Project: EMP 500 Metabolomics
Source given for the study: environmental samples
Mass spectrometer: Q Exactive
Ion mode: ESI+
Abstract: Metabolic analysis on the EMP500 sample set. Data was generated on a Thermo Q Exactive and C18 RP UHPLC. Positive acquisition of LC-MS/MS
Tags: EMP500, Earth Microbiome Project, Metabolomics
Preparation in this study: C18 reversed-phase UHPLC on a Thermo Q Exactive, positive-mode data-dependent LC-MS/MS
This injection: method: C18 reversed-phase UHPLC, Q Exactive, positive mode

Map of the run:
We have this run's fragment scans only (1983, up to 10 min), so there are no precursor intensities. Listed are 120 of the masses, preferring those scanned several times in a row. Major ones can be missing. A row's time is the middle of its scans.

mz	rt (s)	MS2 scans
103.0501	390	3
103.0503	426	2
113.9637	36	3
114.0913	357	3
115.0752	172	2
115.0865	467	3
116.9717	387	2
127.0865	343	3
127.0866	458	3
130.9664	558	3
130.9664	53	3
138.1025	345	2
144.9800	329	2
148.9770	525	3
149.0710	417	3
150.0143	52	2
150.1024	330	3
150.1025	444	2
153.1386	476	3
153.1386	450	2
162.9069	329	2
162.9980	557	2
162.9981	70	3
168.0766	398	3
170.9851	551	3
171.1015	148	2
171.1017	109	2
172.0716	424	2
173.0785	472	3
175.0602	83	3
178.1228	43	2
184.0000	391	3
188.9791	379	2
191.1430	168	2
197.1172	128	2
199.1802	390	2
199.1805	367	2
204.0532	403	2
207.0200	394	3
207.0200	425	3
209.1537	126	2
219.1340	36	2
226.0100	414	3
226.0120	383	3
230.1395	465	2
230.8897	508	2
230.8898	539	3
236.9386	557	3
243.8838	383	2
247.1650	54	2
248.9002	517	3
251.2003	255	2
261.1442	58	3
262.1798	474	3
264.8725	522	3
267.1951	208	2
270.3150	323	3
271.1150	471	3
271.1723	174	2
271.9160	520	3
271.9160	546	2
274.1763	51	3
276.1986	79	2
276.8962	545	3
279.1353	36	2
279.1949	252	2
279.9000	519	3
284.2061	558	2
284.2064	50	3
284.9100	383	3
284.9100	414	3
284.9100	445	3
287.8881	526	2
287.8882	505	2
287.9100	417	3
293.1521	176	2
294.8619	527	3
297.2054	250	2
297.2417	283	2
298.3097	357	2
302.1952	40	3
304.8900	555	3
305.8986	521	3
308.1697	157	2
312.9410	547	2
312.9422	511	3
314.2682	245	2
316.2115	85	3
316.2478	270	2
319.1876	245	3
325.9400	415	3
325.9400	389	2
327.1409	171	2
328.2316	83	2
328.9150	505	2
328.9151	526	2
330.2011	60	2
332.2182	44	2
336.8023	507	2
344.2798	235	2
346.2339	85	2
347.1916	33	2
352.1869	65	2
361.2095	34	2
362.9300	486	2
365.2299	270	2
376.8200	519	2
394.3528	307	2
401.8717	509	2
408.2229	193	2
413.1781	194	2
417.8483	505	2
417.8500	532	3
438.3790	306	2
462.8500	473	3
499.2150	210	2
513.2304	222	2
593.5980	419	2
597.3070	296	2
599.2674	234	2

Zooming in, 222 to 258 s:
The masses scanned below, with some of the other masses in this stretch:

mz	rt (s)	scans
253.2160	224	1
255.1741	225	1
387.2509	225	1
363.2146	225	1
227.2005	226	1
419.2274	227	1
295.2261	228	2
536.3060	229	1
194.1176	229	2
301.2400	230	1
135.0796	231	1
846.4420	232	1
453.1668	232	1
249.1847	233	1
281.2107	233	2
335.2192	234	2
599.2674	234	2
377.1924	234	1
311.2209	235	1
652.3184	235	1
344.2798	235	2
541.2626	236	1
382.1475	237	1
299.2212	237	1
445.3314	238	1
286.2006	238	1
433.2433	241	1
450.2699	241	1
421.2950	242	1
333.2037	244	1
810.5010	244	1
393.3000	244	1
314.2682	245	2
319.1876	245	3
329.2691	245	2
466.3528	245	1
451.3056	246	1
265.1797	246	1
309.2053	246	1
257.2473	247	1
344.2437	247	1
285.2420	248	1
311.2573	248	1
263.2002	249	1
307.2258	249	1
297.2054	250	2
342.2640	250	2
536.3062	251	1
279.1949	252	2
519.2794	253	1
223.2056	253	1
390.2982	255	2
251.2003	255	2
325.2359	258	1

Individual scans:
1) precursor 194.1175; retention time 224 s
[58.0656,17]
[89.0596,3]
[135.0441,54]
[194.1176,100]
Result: C11H16NO2+; most likely C11H16NO2 as [M]+. No structure assigned.
Candidates for C11H16NO2 [M]+, with the chance of each: (4-carboxyphenyl)methyl-trimethylazanium, C[N+](C)(C)Cc1ccc(C(=O)O)cc1 0.57 | (3-carboxyphenyl)methyl-trimethylazanium, C[N+](C)(C)Cc1cccc(C(=O)O)c1 0.06 | something else 0.37
Peak formulas, by exact mass: 194.1176: precursor | 135.0441: C8H7O2+ (loss of C3H9N) | 58.0656: C3H8N+ (loss of C8H8O2)

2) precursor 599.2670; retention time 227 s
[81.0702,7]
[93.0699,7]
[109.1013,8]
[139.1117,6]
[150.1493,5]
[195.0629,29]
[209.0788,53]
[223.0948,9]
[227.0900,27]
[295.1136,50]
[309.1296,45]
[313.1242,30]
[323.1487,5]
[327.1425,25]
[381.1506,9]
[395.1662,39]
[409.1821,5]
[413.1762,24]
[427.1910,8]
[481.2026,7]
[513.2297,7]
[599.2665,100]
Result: C27H44NaO13+; most likely C27H44O13 as [M+Na]+. No structure assigned. A better scan would help confirm this.
Peak formulas, by exact mass: 599.2665: precursor | 513.2297: C23H38NaO11+ (loss of C4H6O2) | 481.2026: C22H34NaO10+ (loss of C5H10O3) | 413.1762: C18H30NaO9+ (loss of C9H14O4) | 409.1821: C19H30NaO8+ (loss of C8H14O5) | 395.1662: C18H28NaO8+ | 381.1506: C17H26NaO8+ | 323.1487: C17H23O6+ | 313.1242: C22H17O2+ | 309.1296: C14H22NaO6+ | 227.0900: C9H16NaO5+ | 223.0948: C10H16NaO4+ | 209.0788: C9H14NaO4+ | 195.0629: C8H12NaO4+ | 139.1117: C9H15O+ | 109.1013: C8H13+ | 93.0699: C7H9+ | 81.0702: C6H9+

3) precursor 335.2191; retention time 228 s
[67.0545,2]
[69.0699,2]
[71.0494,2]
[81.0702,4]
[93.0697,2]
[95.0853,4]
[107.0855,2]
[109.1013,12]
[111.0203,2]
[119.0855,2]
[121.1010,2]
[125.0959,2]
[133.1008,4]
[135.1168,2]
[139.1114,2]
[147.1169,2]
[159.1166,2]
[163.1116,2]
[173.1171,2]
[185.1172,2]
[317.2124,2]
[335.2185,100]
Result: Tentative composition C18H32NaO4+.
Peak formulas, by exact mass: 335.2185: precursor | 185.1172: C10H17O3+ (loss of C8H15NaO) | 173.1171: C9H17O3+ (loss of C9H15NaO) | 163.1116: C11H15O+ | 159.1166: C12H15+ | 147.1169: C11H15+ | 139.1114: C9H15O+ (loss of C9H17NaO3) | 135.1168: C10H15+ | 133.1008: C10H13+ | 125.0959: C8H13O+ | 121.1010: C9H13+ | 119.0855: C9H11+ | 109.1013: C8H13+ | 107.0855: C8H11+ | 95.0853: C7H11+ | 93.0697: C7H9+ | 81.0702: C6H9+ | 71.0494: C4H7O+ | 69.0699: C5H9+ | 67.0545: C5H7+

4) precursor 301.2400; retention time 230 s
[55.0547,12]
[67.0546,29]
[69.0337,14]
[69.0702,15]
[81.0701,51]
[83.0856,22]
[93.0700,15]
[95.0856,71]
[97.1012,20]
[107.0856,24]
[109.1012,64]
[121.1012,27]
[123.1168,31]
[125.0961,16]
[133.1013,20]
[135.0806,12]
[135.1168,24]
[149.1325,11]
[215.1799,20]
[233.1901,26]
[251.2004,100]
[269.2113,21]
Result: Fragments with one fitting formula: 123.1168 C9H15+, 109.1012 C8H13+, 97.1012 C7H13+, 95.0856 C7H11+, 93.0700 C7H9+, 83.0856 C6H11+, 81.0701 C6H9+, 69.0702 C5H9+, 69.0337 C4H5O+, 67.0546 C5H7+, 55.0547 C4H7+. Formula: undetermined. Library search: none.

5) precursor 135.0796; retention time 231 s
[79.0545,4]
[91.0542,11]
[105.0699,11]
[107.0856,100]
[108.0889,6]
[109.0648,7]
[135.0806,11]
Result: C9H11O+; most likely C9H10O as [M+H]+. No structure assigned.
Candidates for C9H10O [M+H]+, with the chance of each: 3,4-Dimethylbenzaldehyde, Cc1ccc(C=O)cc1C 0.15 | 2,4-Dimethylbenzaldehyde, Cc1ccc(C=O)c(C)c1 0.07 | 3,5-Dimethylbenzaldehyde, Cc1cc(C)cc(C=O)c1 0.04 | something else 0.74
Peak formulas, by exact mass: 135.0806: precursor | 109.0648: C7H9O+ (loss of C2H2) | 107.0856: C8H11+ (loss of CO) | 105.0699: C8H9+ (loss of CH2O) | 91.0542: C7H7+ (loss of C2H4O) | 79.0545: C6H7+ (loss of C3H4O)

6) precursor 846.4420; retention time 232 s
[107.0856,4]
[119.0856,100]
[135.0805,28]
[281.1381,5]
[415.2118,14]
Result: Tentative composition C48H64NO12+. Another ion of the same compound would help confirm this.
Peak formulas, by exact mass: 415.2118: C24H31O6+ | 281.1381: C15H21O5+ | 135.0805: C9H11O+ | 119.0856: C9H11+ | 107.0856: C8H11+

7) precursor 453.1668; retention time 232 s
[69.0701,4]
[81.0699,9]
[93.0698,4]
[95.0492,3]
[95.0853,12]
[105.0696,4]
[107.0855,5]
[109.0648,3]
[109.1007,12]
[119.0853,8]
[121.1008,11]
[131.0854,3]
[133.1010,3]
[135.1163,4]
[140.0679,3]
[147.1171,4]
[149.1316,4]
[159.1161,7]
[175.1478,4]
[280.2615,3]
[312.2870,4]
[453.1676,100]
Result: Candidate ion formulas, none certain: C22H30O8P+, score 0.70; C24H25N2O7+, score 0.14. If right, neutral C22H29O8P, [M+H]+. Under C22H30O8P+: fragments: 175.1478 C13H19+, 159.1161 C12H15+, 149.1316 C11H17+, 147.1171 C11H15+, 135.1163 C10H15+, 133.1010 C10H13+, 131.0854 C10H11+, 121.1008 C9H13+, 119.0853 C9H11+, 109.1007 C8H13+, 109.0648 C7H9O+, 107.0855 C8H11+, 105.0696 C8H9+, 95.0853 C7H11+, 95.0492 C6H7O+, 93.0698 C7H9+, 81.0699 C6H9+, 69.0701 C5H9+. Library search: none.

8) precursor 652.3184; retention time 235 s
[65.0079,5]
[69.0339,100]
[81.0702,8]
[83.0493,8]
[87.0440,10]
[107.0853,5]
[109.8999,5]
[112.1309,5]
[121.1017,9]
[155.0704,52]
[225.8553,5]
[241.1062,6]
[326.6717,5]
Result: C29H50NO15+; most likely C29H46O15 as [M+NH4]+. No structure assigned. Class: Carboxylic acids and derivatives.
Candidates for C29H46O15 [M+NH4]+, with the chance of each: COC(=O)CC(C)OC(=O)CC(C)OC(=O)CC(C)OC(=O)CC(C)OC(=O)CC(C)OC(=O)CC(C)OC(=O)CC(C)O (in silico) 0.17 | something else 0.83
Peak formulas, by exact mass: 241.1062: C12H17O5+ | 155.0704: C8H11O3+ | 121.1017: C9H13+ | 107.0853: C8H11+ | 87.0440: C4H7O2+ | 83.0493: C5H7O+ | 81.0702: C6H9+ | 69.0339: C4H5O+

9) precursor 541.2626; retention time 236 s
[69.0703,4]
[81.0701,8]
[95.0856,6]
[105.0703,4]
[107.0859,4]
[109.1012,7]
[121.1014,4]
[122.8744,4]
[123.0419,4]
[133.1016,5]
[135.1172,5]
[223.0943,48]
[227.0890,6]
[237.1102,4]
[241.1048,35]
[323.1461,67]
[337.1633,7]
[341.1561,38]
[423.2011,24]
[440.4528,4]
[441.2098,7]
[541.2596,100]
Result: C25H42NaO11+; most likely C25H42O11 as [M+Na]+. No structure assigned. Class: Carboxylic acids and derivatives.
Peak formulas, by exact mass: 541.2596: precursor | 441.2098: C20H34NaO9+ (loss of C5H8O2) | 341.1561: C15H26NaO7+ | 323.1461: C15H24NaO6+ | 241.1048: C10H18NaO5+ | 237.1102: C11H18NaO4+ | 227.0890: C9H16NaO5+ | 223.0943: C10H16NaO4+ | 135.1172: C10H15+ | 133.1016: C10H13+ | 123.0419: C5H8NaO2+ | 121.1014: C9H13+ | 109.1012: C8H13+ | 107.0859: C8H11+ | 105.0703: C8H9+ | 95.0856: C7H11+ | 81.0701: C6H9+ | 69.0703: C5H9+

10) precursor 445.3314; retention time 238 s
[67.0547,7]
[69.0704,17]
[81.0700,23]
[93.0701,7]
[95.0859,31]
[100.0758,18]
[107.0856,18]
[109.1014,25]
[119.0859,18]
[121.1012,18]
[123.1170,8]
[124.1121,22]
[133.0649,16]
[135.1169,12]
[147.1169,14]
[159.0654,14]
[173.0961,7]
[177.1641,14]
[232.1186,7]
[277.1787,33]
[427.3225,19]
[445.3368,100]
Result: Neutral losses: H2O to 427.3225. Fragments with one fitting formula: 147.1169 C11H15+, 135.1169 C10H15+, 124.1121 C8H14N+, 123.1170 C9H15+, 121.1012 C9H13+, 119.0859 C9H11+, 109.1014 C8H13+, 107.0856 C8H11+, 100.0758 C5H10NO+, 95.0859 C7H11+, 93.0701 C7H9+, 81.0700 C6H9+, 69.0704 C5H9+, 67.0547 C5H7+. Formula: undetermined. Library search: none.

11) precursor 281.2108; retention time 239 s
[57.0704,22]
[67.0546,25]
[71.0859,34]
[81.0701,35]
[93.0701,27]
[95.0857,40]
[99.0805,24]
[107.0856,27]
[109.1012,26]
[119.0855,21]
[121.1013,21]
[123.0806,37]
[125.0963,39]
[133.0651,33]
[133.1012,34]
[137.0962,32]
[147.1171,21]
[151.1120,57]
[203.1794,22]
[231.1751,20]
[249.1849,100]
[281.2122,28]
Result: A weak lead: FA 16:3;O methyl ester, C17H28O3, [M+H]+.
Peak formulas, by exact mass: 281.2122: precursor | 249.1849: C16H25O2+ (loss of CH4O) | 231.1751: C16H23O+ | 203.1794: C15H23+ (loss of C2H6O3) | 151.1120: C10H15O+ (loss of C7H14O2) | 147.1171: C11H15+ (loss of C6H14O3) | 137.0962: C9H13O+ (loss of C8H16O2) | 133.1012: C10H13+ (loss of C7H16O3) | 133.0651: C9H9O+ | 125.0963: C8H13O+ (loss of C9H16O2) | 123.0806: C8H11O+ (loss of C9H18O2) | 121.1013: C9H13+ (loss of C8H16O3) | 119.0855: C9H11+ (loss of C8H18O3) | 109.1012: C8H13+ (loss of C9H16O3) | 107.0856: C8H11+ (loss of C9H18O3) | 99.0805: C6H11O+ (loss of C11H18O2) | 95.0857: C7H11+ (loss of C10H18O3) | 93.0701: C7H9+ (loss of C10H20O3) | 81.0701: C6H9+ | 71.0859: C5H11+ | 67.0546: C5H7+ | 57.0704: C4H9+

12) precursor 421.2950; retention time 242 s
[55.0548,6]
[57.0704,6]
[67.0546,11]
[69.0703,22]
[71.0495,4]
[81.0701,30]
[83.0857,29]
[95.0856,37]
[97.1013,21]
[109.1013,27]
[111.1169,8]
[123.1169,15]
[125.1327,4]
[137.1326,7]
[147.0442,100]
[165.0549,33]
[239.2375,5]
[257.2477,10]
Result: The ion is C25H41O5+.
Peak formulas, by exact mass: 257.2477: C16H33O2+ (loss of C9H8O3) | 239.2375: C16H31O+ (loss of C9H10O4) | 165.0549: C9H9O3+ | 147.0442: C9H7O2+ | 137.1326: C10H17+ | 125.1327: C9H17+ | 123.1169: C9H15+ | 111.1169: C8H15+ | 109.1013: C8H13+ | 97.1013: C7H13+ | 95.0856: C7H11+ | 83.0857: C6H11+ | 81.0701: C6H9+ | 71.0495: C4H7O+ | 69.0703: C5H9+ | 67.0546: C5H7+ | 57.0704: C4H9+ | 55.0548: C4H7+

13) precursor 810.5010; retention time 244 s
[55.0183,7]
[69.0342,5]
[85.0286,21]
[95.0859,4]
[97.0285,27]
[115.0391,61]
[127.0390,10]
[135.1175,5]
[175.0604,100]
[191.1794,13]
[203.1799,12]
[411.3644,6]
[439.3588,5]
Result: C43H72NO13+; most likely C43H68O13 as [M+NH4]+. No structure assigned. Class: Prenol lipids.
Peak formulas, by exact mass: 439.3588: C30H47O2+ | 411.3644: C29H47O+ | 203.1799: C15H23+ | 191.1794: C14H23+ | 175.0604: C7H11O5+ | 135.1175: C10H15+ | 127.0390: C6H7O3+ | 115.0391: C5H7O3+ | 97.0285: C5H5O2+ | 95.0859: C7H11+ | 85.0286: C4H5O2+ | 69.0342: C4H5O+ | 55.0183: C3H3O+

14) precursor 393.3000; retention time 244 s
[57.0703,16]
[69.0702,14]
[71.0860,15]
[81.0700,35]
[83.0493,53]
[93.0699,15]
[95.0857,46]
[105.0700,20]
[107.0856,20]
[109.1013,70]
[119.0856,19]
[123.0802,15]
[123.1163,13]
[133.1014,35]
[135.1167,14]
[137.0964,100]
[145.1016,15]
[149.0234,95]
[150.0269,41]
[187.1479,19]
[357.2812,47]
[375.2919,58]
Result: C24H41O4+; most likely C24H40O4 as [M+H]+. No structure assigned.
Peak formulas, by exact mass: 187.1479: C14H19+ | 149.0234: C8H5O3+ | 145.1016: C11H13+ | 137.0964: C9H13O+ | 135.1167: C10H15+ | 133.1014: C10H13+ | 123.1163: C9H15+ | 123.0802: C8H11O+ | 119.0856: C9H11+ | 109.1013: C8H13+ | 107.0856: C8H11+ | 105.0700: C8H9+ | 95.0857: C7H11+ | 93.0699: C7H9+ | 83.0493: C5H7O+ | 81.0700: C6H9+ | 71.0860: C5H11+ | 69.0702: C5H9+ | 57.0703: C4H9+

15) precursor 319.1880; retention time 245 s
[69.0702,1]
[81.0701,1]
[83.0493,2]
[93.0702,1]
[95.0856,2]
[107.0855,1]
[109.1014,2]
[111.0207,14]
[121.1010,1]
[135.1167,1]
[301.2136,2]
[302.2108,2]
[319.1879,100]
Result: Tentative composition C17H28NaO4+. Another ion of the same compound would help confirm this.
Peak formulas, by exact mass: 319.1879: precursor | 135.1167: C10H15+ (loss of C7H13NaO4) | 121.1010: C9H13+ (loss of C8H15NaO4) | 109.1014: C8H13+ | 107.0855: C8H11+ | 95.0856: C7H11+ | 93.0702: C7H9+ | 83.0493: C5H7O+ | 81.0701: C6H9+ | 69.0702: C5H9+

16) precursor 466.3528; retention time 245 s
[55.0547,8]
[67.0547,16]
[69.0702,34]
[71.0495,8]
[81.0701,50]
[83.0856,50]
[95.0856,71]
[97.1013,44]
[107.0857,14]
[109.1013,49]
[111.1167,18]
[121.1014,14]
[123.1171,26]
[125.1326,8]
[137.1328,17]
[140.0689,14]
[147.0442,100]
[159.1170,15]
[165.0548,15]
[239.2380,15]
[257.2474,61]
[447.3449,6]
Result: C27H48NO5+; most likely C27H44O5 as [M+NH4]+. No structure assigned.
Peak formulas, by exact mass: 257.2474: C16H33O2+ | 239.2380: C16H31O+ | 165.0548: C9H9O3+ | 159.1170: C12H15+ | 147.0442: C9H7O2+ | 137.1328: C10H17+ | 125.1326: C9H17+ | 123.1171: C9H15+ | 121.1014: C9H13+ | 111.1167: C8H15+ | 109.1013: C8H13+ | 107.0857: C8H11+ | 97.1013: C7H13+ | 95.0856: C7H11+ | 83.0856: C6H11+ | 81.0701: C6H9+ | 71.0495: C4H7O+ | 69.0702: C5H9+ | 67.0547: C5H7+ | 55.0547: C4H7+

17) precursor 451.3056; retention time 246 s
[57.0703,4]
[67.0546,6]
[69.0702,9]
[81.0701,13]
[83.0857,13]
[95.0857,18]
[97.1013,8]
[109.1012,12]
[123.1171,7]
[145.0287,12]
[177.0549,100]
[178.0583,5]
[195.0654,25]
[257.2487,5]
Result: C26H43O6+; most likely C26H42O6 as [M+H]+. No structure assigned.
Peak formulas, by exact mass: 257.2487: C16H33O2+ (loss of C10H10O4) | 195.0654: C10H11O4+ | 177.0549: C10H9O3+ | 145.0287: C9H5O2+ | 123.1171: C9H15+ | 109.1012: C8H13+ | 97.1013: C7H13+ | 95.0857: C7H11+ | 83.0857: C6H11+ | 81.0701: C6H9+ | 69.0702: C5H9+ | 67.0546: C5H7+ | 57.0703: C4H9+

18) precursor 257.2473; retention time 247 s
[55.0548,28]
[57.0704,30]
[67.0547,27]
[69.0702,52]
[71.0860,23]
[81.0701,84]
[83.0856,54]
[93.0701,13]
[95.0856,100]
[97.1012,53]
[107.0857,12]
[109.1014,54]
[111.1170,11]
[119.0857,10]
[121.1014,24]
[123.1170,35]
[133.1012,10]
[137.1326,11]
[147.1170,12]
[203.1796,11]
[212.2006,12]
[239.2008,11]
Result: The ion is C16H33O2+.
Peak formulas, by exact mass: 137.1326: C10H17+ | 123.1170: C9H15+ | 121.1014: C9H13+ | 111.1170: C8H15+ (loss of C8H18O2) | 109.1014: C8H13+ | 107.0857: C8H11+ | 97.1012: C7H13+ (loss of C9H20O2) | 95.0856: C7H11+ | 93.0701: C7H9+ | 83.0856: C6H11+ (loss of C10H22O2) | 81.0701: C6H9+ | 71.0860: C5H11+ (loss of C11H22O2) | 69.0702: C5H9+ (loss of C11H24O2) | 67.0547: C5H7+ | 57.0704: C4H9+ | 55.0548: C4H7+

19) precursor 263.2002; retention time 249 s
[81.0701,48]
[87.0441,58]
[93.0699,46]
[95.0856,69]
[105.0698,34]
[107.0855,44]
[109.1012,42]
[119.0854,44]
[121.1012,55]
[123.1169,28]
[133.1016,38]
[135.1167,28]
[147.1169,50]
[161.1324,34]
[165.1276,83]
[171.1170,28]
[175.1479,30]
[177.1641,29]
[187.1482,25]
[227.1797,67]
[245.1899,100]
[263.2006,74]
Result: The ion is C17H27O2+.
Peak formulas, by exact mass: 263.2006: precursor | 245.1899: C17H25O+ (loss of H2O) | 227.1797: C17H23+ (loss of 2 H2O) | 187.1482: C14H19+ (loss of C3H8O2) | 177.1641: C13H21+ (loss of C4H6O2) | 175.1479: C13H19+ (loss of C4H8O2) | 165.1276: C11H17O+ (loss of C6H10O) | 161.1324: C12H17+ (loss of C5H10O2) | 147.1169: C11H15+ (loss of C6H12O2) | 135.1167: C10H15+ (loss of C7H12O2) | 133.1016: C10H13+ (loss of C7H14O2) | 123.1169: C9H15+ (loss of C8H12O2) | 121.1012: C9H13+ (loss of C8H14O2) | 119.0854: C9H11+ (loss of C8H16O2) | 109.1012: C8H13+ (loss of C9H14O2) | 107.0855: C8H11+ (loss of C9H16O2) | 105.0698: C8H9+ (loss of C9H18O2) | 95.0856: C7H11+ (loss of C10H16O2) | 93.0699: C7H9+ (loss of C10H18O2) | 87.0441: C4H7O2+ (loss of C13H20) | 81.0701: C6H9+ (loss of C11H18O2)

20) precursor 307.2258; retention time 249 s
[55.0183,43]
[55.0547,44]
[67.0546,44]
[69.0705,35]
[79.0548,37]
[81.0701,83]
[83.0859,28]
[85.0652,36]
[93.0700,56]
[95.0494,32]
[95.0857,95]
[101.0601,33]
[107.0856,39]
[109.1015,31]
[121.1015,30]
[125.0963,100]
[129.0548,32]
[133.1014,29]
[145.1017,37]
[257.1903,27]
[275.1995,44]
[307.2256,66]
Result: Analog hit: FA 18:3;O2 | [M+H-H2O]+ | delta +14.0157 | +CH2. 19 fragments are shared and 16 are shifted. That gives C19H31O3+. Reads as one more CH2 (methylated form or homolog). The scaffold is a hypothesis.
Peak formulas, by exact mass: 307.2256: precursor | 275.1995: C18H27O2+ (loss of CH4O) | 145.1017: C11H13+ (loss of C8H18O3) | 133.1014: C10H13+ (loss of C9H18O3) | 125.0963: C8H13O+ (loss of C11H18O2) | 121.1015: C9H13+ (loss of C10H18O3) | 109.1015: C8H13+ (loss of C11H18O3) | 107.0856: C8H11+ | 95.0857: C7H11+ | 95.0494: C6H7O+ | 93.0700: C7H9+ | 85.0652: C5H9O+ | 83.0859: C6H11+ | 81.0701: C6H9+ | 79.0548: C6H7+ | 69.0705: C5H9+ | 67.0546: C5H7+ | 55.0547: C4H7+ | 55.0183: C3H3O+

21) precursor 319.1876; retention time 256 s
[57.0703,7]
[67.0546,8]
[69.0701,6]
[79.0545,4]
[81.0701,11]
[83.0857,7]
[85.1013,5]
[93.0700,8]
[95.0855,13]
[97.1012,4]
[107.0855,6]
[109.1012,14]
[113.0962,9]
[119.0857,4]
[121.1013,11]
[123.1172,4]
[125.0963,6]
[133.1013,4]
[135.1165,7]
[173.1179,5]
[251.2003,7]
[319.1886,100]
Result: The ion is C17H28NaO4+. Another ion of the same compound would help confirm this.
Peak formulas, by exact mass: 319.1886: precursor | 251.2003: C16H27O2+ (loss of CHNaO2) | 173.1179: C9H17O3+ (loss of C8H11NaO) | 135.1165: C10H15+ (loss of C7H13NaO4) | 133.1013: C10H13+ (loss of C7H15NaO4) | 125.0963: C8H13O+ (loss of C9H15NaO3) | 123.1172: C9H15+ (loss of C8H13NaO4) | 121.1013: C9H13+ (loss of C8H15NaO4) | 119.0857: C9H11+ | 113.0962: C7H13O+ | 109.1012: C8H13+ | 107.0855: C8H11+ | 97.1012: C7H13+ | 95.0855: C7H11+ | 93.0700: C7H9+ | 85.1013: C6H13+ | 83.0857: C6H11+ | 81.0701: C6H9+ | 79.0545: C6H7+ | 69.0701: C5H9+ | 67.0546: C5H7+ | 57.0703: C4H9+

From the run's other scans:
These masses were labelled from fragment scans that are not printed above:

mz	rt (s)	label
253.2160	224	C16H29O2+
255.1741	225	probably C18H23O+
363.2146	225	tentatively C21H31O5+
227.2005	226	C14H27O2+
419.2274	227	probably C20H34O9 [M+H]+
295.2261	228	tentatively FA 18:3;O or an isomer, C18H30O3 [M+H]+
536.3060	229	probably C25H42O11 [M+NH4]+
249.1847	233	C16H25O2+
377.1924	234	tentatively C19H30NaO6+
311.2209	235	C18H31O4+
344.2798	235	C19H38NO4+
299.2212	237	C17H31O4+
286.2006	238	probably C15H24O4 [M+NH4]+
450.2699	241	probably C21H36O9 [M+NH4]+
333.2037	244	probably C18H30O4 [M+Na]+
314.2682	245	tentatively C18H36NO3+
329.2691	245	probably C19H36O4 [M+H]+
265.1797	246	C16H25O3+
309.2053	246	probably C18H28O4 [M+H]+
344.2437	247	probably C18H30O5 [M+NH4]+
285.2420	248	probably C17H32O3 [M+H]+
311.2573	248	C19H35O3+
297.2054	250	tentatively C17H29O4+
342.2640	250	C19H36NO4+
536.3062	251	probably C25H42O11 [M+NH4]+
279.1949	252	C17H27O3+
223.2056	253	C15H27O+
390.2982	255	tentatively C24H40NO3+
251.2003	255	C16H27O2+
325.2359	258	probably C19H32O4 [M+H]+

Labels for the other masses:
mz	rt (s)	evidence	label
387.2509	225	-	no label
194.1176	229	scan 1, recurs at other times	probably C11H16NO2 [M]+ (perhaps background, or a peak's tail)
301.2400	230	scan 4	no label
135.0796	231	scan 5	probably C9H10O [M+H]+
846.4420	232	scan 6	tentatively C48H64NO12+
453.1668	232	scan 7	no label
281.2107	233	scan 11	tentatively FA 16:3;O methyl ester, C17H28O3 [M+H]+
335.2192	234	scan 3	tentatively C18H32NaO4+
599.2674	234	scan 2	probably C27H44O13 [M+Na]+
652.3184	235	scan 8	probably C29H46O15 [M+NH4]+
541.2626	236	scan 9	probably C25H42O11 [M+Na]+
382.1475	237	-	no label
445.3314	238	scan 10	no label
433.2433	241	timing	probably [M+H]+ of the molecule that gives 450.2699 (C21H36O9)
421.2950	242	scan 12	C25H41O5+
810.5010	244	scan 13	probably C43H68O13 [M+NH4]+
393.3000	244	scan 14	probably C24H40O4 [M+H]+
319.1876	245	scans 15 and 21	tentatively C17H28NaO4+
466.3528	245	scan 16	probably C27H44O5 [M+NH4]+
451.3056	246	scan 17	probably C26H42O6 [M+H]+
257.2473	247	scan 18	C16H33O2+
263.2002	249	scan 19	C17H27O2+
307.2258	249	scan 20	C19H31O3+
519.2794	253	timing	probably [M+H]+ of the molecule that gives 536.3062 (C25H42O11)

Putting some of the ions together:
- At 241 s, 2 masses probably come from one molecule, C21H36O9: 450.2699 [M+NH4]+ and 433.2433 [M+H]+.
- At 251 s, 2 masses probably come from one molecule, C25H42O11: 536.3062 [M+NH4]+ and 519.2794 [M+H]+.